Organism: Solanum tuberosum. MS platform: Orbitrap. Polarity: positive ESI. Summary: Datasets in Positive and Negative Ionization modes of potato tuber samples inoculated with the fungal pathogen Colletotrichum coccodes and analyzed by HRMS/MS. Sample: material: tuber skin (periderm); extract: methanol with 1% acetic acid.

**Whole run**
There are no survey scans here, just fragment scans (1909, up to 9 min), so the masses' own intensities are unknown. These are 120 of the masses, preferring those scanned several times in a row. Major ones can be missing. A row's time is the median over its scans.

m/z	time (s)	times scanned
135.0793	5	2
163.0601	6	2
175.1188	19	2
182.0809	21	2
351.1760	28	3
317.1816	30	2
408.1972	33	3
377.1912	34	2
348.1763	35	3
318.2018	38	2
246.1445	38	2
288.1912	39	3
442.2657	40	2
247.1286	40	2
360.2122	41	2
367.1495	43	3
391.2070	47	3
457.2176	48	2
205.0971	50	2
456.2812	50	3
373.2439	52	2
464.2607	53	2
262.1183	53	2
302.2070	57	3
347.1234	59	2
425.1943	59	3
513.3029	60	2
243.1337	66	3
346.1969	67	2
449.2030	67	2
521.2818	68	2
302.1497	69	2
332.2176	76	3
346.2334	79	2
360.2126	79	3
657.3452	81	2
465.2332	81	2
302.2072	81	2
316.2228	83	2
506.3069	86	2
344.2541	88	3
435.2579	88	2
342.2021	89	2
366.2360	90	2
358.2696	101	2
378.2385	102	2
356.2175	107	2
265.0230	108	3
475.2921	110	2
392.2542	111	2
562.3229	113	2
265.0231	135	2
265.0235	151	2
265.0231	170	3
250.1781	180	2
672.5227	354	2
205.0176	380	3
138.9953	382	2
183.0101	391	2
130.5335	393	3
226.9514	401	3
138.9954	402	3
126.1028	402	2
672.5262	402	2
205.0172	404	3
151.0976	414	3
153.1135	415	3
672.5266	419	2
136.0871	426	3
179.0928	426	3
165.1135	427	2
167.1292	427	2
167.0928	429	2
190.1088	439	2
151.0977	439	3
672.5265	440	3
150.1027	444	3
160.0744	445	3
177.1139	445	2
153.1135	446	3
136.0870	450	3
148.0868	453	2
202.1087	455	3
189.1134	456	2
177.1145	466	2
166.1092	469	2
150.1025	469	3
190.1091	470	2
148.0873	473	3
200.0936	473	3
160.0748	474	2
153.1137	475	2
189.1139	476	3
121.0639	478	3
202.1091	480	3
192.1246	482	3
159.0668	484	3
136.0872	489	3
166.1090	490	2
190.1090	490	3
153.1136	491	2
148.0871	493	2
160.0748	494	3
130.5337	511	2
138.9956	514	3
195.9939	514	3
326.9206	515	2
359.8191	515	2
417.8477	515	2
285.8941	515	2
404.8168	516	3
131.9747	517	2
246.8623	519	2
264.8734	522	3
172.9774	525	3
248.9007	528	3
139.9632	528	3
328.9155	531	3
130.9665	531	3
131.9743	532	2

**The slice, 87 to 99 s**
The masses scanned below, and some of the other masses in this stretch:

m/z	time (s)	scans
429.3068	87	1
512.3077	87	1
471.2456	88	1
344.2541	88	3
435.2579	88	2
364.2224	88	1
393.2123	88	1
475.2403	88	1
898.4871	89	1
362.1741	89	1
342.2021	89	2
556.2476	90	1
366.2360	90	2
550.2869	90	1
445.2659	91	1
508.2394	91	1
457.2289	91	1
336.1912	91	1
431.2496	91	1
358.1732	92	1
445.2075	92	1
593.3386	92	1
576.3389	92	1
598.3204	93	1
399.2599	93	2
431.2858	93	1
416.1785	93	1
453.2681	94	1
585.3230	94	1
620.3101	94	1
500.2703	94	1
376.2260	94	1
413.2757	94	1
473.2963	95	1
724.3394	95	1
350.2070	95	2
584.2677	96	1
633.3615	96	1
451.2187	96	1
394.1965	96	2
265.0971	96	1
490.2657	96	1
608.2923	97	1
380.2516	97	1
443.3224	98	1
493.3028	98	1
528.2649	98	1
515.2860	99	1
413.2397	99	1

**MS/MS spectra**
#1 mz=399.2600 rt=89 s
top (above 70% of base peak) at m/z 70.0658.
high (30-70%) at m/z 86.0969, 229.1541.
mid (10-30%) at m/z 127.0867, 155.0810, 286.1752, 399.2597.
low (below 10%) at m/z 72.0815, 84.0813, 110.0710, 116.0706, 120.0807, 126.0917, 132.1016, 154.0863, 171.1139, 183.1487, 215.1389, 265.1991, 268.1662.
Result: Ion C19H35N4O5+, likely [M+H]+ of C19H34N4O5; structure open. Class: Polypeptides.
Chance of each structure for C19H34N4O5 [M+H]+:
  CCC(C)C(NC(=O)CN)C(=O)NC(C(=O)N1CCCC1C(=O)O)C(C)CC (in silico), p=0.07
  CCC(C)C(NC(=O)CN)C(=O)NC(CC(C)C)C(=O)N1CCCC1C(=O)O (in silico), p=0.06
  other, p=0.87

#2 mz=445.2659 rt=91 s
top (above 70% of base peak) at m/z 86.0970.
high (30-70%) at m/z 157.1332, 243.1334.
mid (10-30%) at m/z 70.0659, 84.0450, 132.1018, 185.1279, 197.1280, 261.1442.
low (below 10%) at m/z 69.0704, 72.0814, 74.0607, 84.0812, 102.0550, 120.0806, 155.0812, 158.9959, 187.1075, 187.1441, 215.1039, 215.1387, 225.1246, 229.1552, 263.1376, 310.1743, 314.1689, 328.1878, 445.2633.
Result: Ion C20H37N4O7+, likely [M+H]+ of C20H36N4O7; structure open. Class: Polypeptides.

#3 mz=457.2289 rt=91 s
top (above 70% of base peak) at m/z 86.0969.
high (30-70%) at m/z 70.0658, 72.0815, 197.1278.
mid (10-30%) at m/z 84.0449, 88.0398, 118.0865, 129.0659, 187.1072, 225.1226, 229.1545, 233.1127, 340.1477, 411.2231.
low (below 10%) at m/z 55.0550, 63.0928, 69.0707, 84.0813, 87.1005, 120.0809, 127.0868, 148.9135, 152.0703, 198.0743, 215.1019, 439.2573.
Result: Assigned product ions: 197.1278 C10H17N2O2+, 86.0969 C5H12N+, 72.0815 C4H10N+. Ion C20H33N4O8+, likely [M+H]+ of C20H32N4O8; structure open.
Chance of each structure for C20H32N4O8 [M+H]+:
  CCC(C)C(NC(=O)C1CCC(=O)N1)C(=O)NC(CC(=O)O)C(=O)NC(C(=O)O)C(C)C (in silico), p=0.15
  other, p=0.85

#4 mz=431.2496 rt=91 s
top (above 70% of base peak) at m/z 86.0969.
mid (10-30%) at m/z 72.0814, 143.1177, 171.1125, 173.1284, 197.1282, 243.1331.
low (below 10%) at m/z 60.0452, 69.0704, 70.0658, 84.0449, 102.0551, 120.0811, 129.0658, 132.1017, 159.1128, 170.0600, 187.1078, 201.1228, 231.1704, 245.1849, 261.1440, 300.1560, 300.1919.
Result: Fragments: 243.1331 C11H19N2O4+, 171.1125 C8H15N2O2+, 143.1177 C7H15N2O+, 86.0969 C5H12N+. Ion C19H35N4O7+, likely [M+H]+ of C19H34N4O7; structure open.

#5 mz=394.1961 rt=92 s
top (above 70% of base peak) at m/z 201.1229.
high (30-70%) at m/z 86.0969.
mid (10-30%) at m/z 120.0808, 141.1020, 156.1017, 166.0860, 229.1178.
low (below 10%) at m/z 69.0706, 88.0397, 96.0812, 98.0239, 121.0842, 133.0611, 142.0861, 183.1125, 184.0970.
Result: Tentatively Asp-Ile-Phe, CCC(C)C(NC(=O)C(N)CC(=O)O)C(=O)NC(Cc1ccccc1)C(=O)O or a related isomer (C19H27N3O6, [M+H]+).

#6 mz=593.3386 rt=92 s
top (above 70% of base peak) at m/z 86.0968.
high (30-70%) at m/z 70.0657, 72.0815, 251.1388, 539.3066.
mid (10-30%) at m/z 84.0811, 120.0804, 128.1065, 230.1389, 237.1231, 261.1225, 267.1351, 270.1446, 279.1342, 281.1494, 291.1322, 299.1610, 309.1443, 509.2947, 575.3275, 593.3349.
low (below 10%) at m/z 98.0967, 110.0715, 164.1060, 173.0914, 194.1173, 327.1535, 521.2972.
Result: Neutral losses: H2O to 575.3275, 3 H2O to 539.3066. By mass alone: 120.0804 C8H10N+, 98.0967 C6H12N+, 86.0968 C5H12N+, 84.0811 C5H10N+, 70.0657 C4H8N+. Tentative formulas, best first: C28H54N2O7PS+ 0.33. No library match.

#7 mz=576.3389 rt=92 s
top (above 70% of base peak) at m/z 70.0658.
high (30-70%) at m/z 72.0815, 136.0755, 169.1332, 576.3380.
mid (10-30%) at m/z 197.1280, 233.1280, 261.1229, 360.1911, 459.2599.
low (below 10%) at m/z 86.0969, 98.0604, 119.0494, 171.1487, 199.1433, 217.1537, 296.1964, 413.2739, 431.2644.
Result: Ion C29H46N5O7+, likely [M+H]+ of C29H45N5O7; structure open. Class: Polypeptides.
Chance of each structure for C29H45N5O7 [M+H]+:
  CC(C)C(NC(=O)C(NC(=O)C(NC(=O)C1CCCN1C(=O)C(N)Cc1ccc(O)cc1)C(C)C)C(C)C)C(=O)O (in silico), p=0.22
  other, p=0.78

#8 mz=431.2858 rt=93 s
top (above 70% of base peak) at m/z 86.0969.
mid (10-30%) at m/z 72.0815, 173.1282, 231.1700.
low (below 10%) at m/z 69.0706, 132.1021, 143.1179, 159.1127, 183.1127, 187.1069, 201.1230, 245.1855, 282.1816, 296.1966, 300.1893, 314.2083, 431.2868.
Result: Assigned product ions: 231.1700 C11H23N2O3+, 173.1282 C8H17N2O2+, 86.0969 C5H12N+. Ion C20H39N4O6+, likely [M+H]+ of C20H38N4O6; structure open.

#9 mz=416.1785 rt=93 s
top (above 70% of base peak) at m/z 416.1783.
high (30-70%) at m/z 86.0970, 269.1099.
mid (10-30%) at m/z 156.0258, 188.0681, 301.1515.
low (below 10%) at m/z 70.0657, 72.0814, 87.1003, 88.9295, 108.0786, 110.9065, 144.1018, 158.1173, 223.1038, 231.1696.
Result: Appears at about the same time as scan 5, and together they fit one molecule, C19H27N3O6, as [M+H]+ there and [M+Na]+ here. Without that clue: Tentatively Asp-Leu-Phe, CC(C)CC(NC(=O)C(N)CC(=O)O)C(=O)NC(Cc1ccccc1)C(=O)O or a related isomer (C19H27N3O6, [M+Na]+). Class: Polypeptides.

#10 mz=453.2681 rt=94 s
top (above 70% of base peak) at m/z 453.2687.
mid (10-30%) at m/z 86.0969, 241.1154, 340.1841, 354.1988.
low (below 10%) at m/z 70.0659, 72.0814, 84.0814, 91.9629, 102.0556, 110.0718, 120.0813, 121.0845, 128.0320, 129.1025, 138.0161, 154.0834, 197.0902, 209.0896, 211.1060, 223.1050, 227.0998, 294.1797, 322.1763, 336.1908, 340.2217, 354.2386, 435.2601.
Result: Appears at about the same time as scan 8, and together they fit one molecule, C20H38N4O6, as [M+H]+ there and [M+Na]+ here. So this ion is probably C20H38N4NaO6+.

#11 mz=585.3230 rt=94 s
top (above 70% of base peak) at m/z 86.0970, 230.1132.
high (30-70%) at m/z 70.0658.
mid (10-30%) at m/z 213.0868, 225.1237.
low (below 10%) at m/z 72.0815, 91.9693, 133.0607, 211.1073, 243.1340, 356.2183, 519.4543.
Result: Fragments: 230.1132 C9H16N3O4+, 86.0970 C5H12N+. Ion C26H45N6O9+, likely [M+H]+ of C26H44N6O9; structure open.

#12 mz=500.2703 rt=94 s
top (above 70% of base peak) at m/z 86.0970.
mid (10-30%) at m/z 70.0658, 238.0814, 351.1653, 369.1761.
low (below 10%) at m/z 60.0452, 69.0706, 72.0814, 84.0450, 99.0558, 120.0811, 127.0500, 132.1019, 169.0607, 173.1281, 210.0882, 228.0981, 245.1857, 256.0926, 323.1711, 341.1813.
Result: Ion formula probably C22H38N5O8+. This spectrum alone may not be enough to confirm it.

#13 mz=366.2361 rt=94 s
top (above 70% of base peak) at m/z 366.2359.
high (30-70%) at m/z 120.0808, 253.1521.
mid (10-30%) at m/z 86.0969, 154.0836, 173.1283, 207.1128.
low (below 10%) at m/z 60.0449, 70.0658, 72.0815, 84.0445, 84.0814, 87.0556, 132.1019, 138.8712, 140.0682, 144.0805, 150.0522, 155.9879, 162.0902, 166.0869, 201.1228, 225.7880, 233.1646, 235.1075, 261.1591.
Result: Fragment formulas: 253.1521 C11H22N2NaO3+, 201.1228 C9H17N2O3+, 173.1283 C8H17N2O2+, 154.0836 C6H13NNaO2+, 120.0808 C8H10N+, 86.0969 C5H12N+. Ion C17H33N3NaO4+, likely [M+Na]+ of C17H33N3O4; structure open.

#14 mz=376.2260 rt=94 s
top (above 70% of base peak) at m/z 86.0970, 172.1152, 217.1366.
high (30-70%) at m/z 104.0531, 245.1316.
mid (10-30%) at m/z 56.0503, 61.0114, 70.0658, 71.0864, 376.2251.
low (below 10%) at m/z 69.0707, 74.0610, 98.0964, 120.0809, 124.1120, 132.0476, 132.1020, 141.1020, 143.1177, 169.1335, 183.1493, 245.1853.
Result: Ion formula probably C17H34N3O4S+. Another ion of the same compound would help confirm this.

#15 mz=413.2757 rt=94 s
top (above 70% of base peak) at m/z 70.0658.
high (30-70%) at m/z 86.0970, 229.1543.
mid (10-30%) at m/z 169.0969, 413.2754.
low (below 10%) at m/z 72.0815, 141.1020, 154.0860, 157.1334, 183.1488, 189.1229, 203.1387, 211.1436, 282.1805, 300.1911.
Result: Ion C20H37N4O5+, likely [M+H]+ of C20H36N4O5; structure open.

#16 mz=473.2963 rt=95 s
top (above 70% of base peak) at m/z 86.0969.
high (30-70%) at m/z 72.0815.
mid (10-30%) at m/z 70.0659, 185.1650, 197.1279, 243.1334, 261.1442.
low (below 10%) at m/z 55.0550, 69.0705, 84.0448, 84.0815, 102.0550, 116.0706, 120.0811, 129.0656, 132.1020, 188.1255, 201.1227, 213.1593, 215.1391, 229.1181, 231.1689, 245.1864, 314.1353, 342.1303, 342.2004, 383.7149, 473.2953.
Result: Ion C22H41N4O7+, likely [M+H]+ of C22H40N4O7; structure open.

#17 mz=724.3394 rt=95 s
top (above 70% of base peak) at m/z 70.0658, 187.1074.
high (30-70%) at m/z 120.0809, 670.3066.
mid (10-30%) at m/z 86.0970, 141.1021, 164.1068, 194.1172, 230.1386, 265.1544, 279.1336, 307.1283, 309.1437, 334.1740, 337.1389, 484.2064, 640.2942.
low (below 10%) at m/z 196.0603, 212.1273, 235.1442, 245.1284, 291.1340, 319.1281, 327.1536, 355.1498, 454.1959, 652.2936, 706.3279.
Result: Neutral losses: 3 H2O to 670.3066. By mass alone: 164.1068 C10H14NO+, 141.1021 C7H13N2O+, 120.0809 C8H10N+, 86.0970 C5H12N+. No confident formula. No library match.

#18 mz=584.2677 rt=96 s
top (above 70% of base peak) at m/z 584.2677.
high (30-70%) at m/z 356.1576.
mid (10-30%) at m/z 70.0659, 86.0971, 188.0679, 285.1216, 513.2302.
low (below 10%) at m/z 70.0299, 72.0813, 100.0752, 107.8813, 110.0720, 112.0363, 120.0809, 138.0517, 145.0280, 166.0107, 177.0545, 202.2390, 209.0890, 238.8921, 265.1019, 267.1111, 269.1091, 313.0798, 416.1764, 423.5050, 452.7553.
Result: Ion C27H39N5NaO8+, likely [M+Na]+ of C27H39N5O8; structure open. Another ion of the same compound would help confirm this.

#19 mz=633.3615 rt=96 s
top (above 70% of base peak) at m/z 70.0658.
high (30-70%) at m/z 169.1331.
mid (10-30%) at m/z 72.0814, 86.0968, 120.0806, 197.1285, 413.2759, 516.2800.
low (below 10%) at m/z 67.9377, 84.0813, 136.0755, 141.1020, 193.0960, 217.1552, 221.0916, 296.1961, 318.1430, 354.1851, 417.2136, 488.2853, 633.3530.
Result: Ion C31H49N6O8+, likely [M+H]+ of C31H48N6O8; structure open.
Chance of each structure for C31H48N6O8 [M+H]+:
  CC(C)C(NC(=O)C(NC(=O)C(NC(=O)C1CCCN1C(=O)C(Cc1ccc(O)cc1)NC(=O)CN)C(C)C)C(C)C)C(=O)O (in silico), p=0.22
  other, p=0.78

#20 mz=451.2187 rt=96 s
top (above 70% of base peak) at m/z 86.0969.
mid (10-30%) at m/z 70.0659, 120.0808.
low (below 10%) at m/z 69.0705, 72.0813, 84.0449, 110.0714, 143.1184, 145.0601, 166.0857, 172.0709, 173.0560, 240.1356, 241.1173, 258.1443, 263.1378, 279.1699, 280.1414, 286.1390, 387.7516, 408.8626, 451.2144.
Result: By mass alone: 173.0560 C6H9N2O4+, 120.0808 C8H10N+, 86.0969 C5H12N+, 69.0705 C5H9+. No confident formula. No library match.

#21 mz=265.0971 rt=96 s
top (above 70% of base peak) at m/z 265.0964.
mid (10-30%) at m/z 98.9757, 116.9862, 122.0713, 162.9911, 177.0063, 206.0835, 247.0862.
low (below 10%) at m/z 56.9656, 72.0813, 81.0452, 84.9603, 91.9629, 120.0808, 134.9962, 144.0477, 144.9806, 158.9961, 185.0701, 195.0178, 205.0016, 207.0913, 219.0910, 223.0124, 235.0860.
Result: Neutral losses: H2O to 247.0862, CH2O to 235.0860, CH2O2 to 219.0910. Ion C16H13N2O2+, likely [M+H]+ of C16H12N2O2; structure open.

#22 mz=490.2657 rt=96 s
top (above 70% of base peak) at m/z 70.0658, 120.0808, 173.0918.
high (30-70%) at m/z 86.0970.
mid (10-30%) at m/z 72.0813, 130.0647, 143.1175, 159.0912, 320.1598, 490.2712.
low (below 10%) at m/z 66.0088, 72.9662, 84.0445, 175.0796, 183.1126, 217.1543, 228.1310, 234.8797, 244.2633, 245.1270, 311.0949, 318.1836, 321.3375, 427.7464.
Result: Ion formula probably C24H36N5O6+. This spectrum alone may not be enough to confirm it.
Chance of each structure for C24H35N5O6 [M+H]+:
  CC(C)C(NC(=O)C(Cc1ccccc1)NC(=O)C1CCCN1)C(=O)NC(CCC(N)=O)C(=O)O (in silico), p=0.12
  other, p=0.88

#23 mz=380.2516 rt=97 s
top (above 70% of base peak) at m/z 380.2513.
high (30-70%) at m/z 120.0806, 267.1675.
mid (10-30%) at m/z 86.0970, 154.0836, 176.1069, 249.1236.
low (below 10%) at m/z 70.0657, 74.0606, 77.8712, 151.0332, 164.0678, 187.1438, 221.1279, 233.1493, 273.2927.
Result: Tentatively Leu-Leu-Ile, CCC(C)C(NC(=O)C(CC(C)C)NC(=O)C(N)CC(C)C)C(=O)O or a related isomer (C18H35N3O4, [M+Na]+). Another ion of the same compound would help confirm this.

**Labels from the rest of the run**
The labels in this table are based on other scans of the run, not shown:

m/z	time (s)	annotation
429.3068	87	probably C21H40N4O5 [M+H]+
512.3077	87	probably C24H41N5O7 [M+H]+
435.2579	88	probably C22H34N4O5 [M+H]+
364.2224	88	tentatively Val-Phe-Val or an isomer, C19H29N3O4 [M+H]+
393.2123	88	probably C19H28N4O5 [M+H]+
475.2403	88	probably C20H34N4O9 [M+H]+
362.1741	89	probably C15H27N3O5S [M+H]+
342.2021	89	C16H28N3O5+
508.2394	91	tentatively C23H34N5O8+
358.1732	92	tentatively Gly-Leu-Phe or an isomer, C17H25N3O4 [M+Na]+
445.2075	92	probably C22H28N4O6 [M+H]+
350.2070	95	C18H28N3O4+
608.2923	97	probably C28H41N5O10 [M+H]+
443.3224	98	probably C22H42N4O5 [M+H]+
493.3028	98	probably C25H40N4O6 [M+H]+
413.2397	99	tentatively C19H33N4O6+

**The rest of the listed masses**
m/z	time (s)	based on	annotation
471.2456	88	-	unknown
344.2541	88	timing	probably [M+H]+ of the molecule that gives 366.2360 (C17H33N3O4)
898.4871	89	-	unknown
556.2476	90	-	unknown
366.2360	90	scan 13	probably C17H33N3O4 [M+Na]+
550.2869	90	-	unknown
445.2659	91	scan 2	probably C20H36N4O7 [M+H]+
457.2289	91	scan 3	probably C20H32N4O8 [M+H]+
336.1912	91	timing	probably [M+H]+ of the molecule that gives 358.1732 (tentatively Gly-Leu-Phe or an isomer)
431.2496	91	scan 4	probably C19H34N4O7 [M+H]+
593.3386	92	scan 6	unknown
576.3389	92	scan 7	probably C29H45N5O7 [M+H]+
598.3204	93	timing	probably [M+Na]+ of the molecule that gives 576.3389 (C29H45N5O7)
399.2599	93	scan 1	probably C19H34N4O5 [M+H]+
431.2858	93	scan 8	probably C20H38N4O6 [M+H]+
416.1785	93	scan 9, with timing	tentatively Asp-Leu-Phe or an isomer, C19H27N3O6 [M+Na]+, though it may just be [M+Na]+ of the molecule that gives 394.1965 (tentatively Asp-Ile-Phe or an isomer)
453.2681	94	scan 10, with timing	probably [M+Na]+ of the molecule that gives 431.2858 (C20H38N4O6)
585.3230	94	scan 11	probably C26H44N6O9 [M+H]+
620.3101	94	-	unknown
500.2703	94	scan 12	tentatively C22H38N5O8+
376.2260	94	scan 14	tentatively C17H34N3O4S+
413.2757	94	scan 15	probably C20H36N4O5 [M+H]+
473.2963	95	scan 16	probably C22H40N4O7 [M+H]+
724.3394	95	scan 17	unknown
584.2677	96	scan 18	probably C27H39N5O8 [M+Na]+
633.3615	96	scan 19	probably C31H48N6O8 [M+H]+
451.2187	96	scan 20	unknown
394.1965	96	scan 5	tentatively Asp-Ile-Phe or an isomer, C19H27N3O6 [M+H]+
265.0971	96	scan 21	probably C16H12N2O2 [M+H]+
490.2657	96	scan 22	tentatively C24H36N5O6+
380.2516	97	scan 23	tentatively Leu-Leu-Ile or an isomer, C18H35N3O4 [M+Na]+
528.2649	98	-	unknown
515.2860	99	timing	probably [M+Na]+ of the molecule that gives 493.3028 (C25H40N4O6)

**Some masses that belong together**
- At 90 s, 2 masses probably come from one molecule, C17H33N3O4: 366.2360 [M+Na]+ and 344.2541 [M+H]+.
- At 92 s, 2 masses probably come from one molecule, tentatively Gly-Leu-Phe or an isomer (C17H25N3O4): 358.1732 [M+Na]+ and 336.1912 [M+H]+.
- At 92 s, 2 masses probably come from one molecule, C29H45N5O7: 576.3389 [M+H]+ and 598.3204 [M+Na]+.
- At 93 s, 2 masses probably come from one molecule, C20H38N4O6: 431.2858 [M+H]+ and 453.2681 [M+Na]+.
- At 98 s, 2 masses probably come from one molecule, C25H40N4O6: 493.3028 [M+H]+ and 515.2860 [M+Na]+.